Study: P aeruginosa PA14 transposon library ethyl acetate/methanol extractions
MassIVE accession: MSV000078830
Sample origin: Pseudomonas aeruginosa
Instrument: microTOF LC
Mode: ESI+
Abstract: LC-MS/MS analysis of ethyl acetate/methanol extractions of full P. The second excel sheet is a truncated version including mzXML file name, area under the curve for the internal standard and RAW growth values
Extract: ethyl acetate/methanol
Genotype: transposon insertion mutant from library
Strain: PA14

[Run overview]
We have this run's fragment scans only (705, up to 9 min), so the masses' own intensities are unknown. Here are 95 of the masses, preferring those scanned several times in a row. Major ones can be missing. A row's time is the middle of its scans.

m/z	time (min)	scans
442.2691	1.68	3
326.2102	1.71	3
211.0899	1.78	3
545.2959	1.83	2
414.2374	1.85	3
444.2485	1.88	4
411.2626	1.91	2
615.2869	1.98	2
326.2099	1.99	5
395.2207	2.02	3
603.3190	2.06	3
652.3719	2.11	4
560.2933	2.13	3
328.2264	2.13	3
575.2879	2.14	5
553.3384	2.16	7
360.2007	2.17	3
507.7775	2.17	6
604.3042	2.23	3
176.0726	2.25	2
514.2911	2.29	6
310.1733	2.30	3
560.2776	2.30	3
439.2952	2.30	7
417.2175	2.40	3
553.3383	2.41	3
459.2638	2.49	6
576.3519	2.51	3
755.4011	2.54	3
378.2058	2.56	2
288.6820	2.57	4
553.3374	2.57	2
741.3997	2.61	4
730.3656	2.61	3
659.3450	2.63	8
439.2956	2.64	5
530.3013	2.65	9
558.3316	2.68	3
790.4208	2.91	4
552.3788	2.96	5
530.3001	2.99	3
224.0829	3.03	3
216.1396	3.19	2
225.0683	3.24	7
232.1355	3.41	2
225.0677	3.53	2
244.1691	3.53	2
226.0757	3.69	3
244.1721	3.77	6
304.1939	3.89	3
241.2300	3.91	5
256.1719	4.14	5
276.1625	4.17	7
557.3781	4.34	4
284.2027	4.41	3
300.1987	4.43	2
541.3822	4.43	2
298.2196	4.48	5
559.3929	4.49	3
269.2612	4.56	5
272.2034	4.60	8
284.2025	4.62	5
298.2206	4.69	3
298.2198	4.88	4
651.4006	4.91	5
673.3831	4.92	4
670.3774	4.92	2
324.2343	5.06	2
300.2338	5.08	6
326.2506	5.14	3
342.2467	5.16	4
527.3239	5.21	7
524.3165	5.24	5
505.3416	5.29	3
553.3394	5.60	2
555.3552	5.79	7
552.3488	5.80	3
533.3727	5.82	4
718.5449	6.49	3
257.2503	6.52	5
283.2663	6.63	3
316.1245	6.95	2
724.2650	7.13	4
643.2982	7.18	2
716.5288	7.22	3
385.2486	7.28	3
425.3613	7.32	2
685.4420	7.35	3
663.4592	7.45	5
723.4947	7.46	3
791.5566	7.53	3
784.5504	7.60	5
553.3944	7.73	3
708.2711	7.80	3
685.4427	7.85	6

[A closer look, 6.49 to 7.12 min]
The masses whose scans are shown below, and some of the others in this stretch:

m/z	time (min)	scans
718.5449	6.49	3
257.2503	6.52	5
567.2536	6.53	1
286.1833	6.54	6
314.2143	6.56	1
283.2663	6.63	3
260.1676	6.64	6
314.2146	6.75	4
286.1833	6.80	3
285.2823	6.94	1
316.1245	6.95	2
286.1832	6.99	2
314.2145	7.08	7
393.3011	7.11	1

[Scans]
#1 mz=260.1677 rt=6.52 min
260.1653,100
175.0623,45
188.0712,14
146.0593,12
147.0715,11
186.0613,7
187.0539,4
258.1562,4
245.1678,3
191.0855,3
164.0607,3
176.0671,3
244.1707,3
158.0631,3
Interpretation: C16H22NO2+; most likely C16H21NO2 as [M+H]+. No structure assigned.
Ranked candidates for C16H21NO2 [M+H]+: 2-heptyl-3-hydroxy-4(1H)-Quinolone, CCCCCCCc1nc2ccccc2c(O)c1O, p=0.24 | other, p=0.76
Peaks: 146.0593: C9H8NO+ | 188.0712: C11H10NO2+ | 260.1653: C16H22NO2+ (precursor)

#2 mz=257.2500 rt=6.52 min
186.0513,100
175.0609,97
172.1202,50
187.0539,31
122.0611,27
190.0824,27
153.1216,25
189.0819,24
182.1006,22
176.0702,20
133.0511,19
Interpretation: Tentative composition C16H33O2+. A better scan would help confirm this. Some main peaks are unassigned, so the spectrum may be mixed.

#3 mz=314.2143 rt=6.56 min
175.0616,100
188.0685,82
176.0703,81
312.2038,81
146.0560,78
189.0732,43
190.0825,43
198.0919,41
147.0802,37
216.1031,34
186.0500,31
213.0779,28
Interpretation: C20H28NO2+; most likely C20H27NO2 as [M+H]+. No structure assigned. A better scan would help confirm this.
Ranked candidates for C20H27NO2 [M+H]+: 1-hydroxy-2-[(Z)-undec-4-enyl]quinolin-4-one, CCCCCCC=CCCCc1cc(=O)c2ccccc2n1O, p=0.22 | 1-methoxy-3-methyl-2-[(E)-non-2-enyl]quinolin-4-one, CCCCCCC=CCc1c(C)c(=O)c2ccccc2n1OC, p=0.10 | other, p=0.68
Peaks: 147.0802: C10H11O+ | 176.0703: C10H10NO2+ | 188.0685: C11H10NO2+ | 198.0919: C13H12NO+ | 216.1031: C13H14NO2+

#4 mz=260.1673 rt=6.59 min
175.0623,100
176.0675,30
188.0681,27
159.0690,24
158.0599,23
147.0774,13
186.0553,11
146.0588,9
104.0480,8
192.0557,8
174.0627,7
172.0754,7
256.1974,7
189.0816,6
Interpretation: Probably not a sample metabolite as such: calcium adduct ion, CaC15H26N+.

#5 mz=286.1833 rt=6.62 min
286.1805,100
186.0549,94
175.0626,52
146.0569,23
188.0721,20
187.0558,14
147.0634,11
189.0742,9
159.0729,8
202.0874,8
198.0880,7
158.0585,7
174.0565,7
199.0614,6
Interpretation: Probably not a sample metabolite as such: calcium adduct ion, CaC15H29NNa+.

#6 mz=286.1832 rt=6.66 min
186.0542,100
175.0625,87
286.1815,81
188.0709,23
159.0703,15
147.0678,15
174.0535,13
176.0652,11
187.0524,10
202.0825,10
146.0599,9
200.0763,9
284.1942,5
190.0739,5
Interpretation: Probably not a sample metabolite as such: calcium adduct ion, CaC17H28N+.

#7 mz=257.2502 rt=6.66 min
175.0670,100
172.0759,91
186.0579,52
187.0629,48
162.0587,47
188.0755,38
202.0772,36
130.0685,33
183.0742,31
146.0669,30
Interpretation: Tentative composition C16H33O2+. A better scan would help confirm this. Some main peaks are unassigned, so the spectrum may be mixed.

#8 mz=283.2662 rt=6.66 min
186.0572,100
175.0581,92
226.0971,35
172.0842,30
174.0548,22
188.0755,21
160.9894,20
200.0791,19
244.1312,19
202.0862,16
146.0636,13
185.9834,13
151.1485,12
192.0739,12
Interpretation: Tentative composition C18H35O2+. A better scan would help confirm this. Some main peaks are unassigned, so the spectrum may be mixed.

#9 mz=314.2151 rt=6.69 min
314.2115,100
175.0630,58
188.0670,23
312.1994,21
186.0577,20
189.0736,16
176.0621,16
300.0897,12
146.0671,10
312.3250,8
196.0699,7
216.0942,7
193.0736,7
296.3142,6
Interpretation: Tentative composition C20H28NO2+. A better scan would help confirm this.

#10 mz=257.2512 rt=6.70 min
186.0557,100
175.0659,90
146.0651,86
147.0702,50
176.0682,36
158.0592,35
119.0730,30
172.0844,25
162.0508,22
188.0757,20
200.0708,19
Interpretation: Tentative composition C16H33O2+. A better scan would help confirm this. Some main peaks are unassigned, so the spectrum may be mixed.

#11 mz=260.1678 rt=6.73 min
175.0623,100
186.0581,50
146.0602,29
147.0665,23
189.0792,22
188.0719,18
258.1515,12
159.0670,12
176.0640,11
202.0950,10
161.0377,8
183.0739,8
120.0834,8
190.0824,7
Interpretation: Tentatively 2-heptyl-3-hydroxy-4(1H)-Quinolone, CCCCCCCc1nc2ccccc2c(O)c1O (C16H21NO2, [M+H]+).
Ranked candidates for C16H21NO2 [M+H]+: 2-heptyl-3-hydroxy-4(1H)-Quinolone, CCCCCCCc1nc2ccccc2c(O)c1O, p=0.51 | other, p=0.49
Peaks: 146.0602: C9H8NO+ | 188.0719: C11H10NO2+

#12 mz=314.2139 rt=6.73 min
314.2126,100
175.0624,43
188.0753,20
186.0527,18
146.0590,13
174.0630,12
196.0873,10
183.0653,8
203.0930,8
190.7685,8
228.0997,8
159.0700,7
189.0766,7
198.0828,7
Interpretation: Tentative composition C20H28NO2+. A better scan would help confirm this.

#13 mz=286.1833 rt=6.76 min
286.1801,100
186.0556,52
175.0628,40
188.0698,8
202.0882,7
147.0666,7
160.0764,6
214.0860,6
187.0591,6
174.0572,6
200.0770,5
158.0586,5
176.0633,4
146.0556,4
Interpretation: Probably not a sample metabolite as such: calcium adduct ion, CaC15H29NNa+.

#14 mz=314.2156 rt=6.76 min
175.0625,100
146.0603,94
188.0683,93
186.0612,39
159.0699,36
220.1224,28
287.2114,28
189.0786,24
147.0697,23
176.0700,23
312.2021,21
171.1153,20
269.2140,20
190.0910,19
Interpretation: Tentative composition C20H28NO2+. A better scan would help confirm this.

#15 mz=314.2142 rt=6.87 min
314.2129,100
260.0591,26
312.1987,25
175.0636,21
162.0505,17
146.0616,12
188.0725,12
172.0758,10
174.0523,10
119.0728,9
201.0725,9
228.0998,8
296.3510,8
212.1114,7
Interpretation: Tentative composition C20H28NO2+. A better scan would help confirm this.

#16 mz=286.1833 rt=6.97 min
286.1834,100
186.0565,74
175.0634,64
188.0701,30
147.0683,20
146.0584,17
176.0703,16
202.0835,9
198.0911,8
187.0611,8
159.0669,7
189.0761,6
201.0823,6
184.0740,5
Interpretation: Probably not a sample metabolite as such: calcium adduct ion, CaC15H29NNa+.

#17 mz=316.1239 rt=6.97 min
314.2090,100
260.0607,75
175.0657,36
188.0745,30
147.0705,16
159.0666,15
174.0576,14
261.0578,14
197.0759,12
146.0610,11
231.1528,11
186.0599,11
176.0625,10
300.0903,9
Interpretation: Composition C17H19ClN3O+; not identified further. A better scan would help confirm this. Some main peaks are unassigned, so the spectrum may be mixed.

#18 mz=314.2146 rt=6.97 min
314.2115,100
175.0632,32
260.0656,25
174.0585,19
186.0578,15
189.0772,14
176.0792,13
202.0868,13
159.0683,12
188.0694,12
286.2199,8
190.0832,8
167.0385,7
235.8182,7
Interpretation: Tentative composition C20H28NO2+.

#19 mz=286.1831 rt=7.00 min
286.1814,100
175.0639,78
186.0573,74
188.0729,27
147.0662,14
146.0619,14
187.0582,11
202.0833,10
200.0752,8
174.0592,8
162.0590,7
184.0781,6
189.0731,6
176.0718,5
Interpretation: Probably not a sample metabolite as such: calcium adduct ion, CaC15H29NNa+.

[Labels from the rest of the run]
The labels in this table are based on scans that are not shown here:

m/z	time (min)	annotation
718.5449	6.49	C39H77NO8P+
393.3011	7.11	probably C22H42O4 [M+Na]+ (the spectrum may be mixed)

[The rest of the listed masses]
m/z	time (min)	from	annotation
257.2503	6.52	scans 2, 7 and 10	tentatively C16H33O2+ (the spectrum may be mixed)
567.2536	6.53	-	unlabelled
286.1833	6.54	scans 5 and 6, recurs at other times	probably a calcium adduct ion (perhaps background, or a peak's tail)
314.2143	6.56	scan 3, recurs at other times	probably C20H27NO2 [M+H]+ (perhaps background, or a peak's tail)
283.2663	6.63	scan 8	tentatively C18H35O2+ (the spectrum may be mixed)
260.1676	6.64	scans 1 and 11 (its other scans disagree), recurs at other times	tentatively 2-heptyl-3-hydroxy-4(1H)-Quinolone, C16H21NO2 [M+H]+ (perhaps background, or a peak's tail)
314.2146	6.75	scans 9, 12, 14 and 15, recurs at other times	tentatively C20H28NO2+ (perhaps background, or a peak's tail)
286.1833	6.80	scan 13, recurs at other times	probably a calcium adduct ion (perhaps background, or a peak's tail)
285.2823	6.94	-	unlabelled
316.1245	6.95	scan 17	probably C17H19ClN3O+ (the spectrum may be mixed)
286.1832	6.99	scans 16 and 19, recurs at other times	probably a calcium adduct ion (perhaps background, or a peak's tail)
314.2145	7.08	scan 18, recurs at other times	tentatively C20H28NO2+ (perhaps background, or a peak's tail)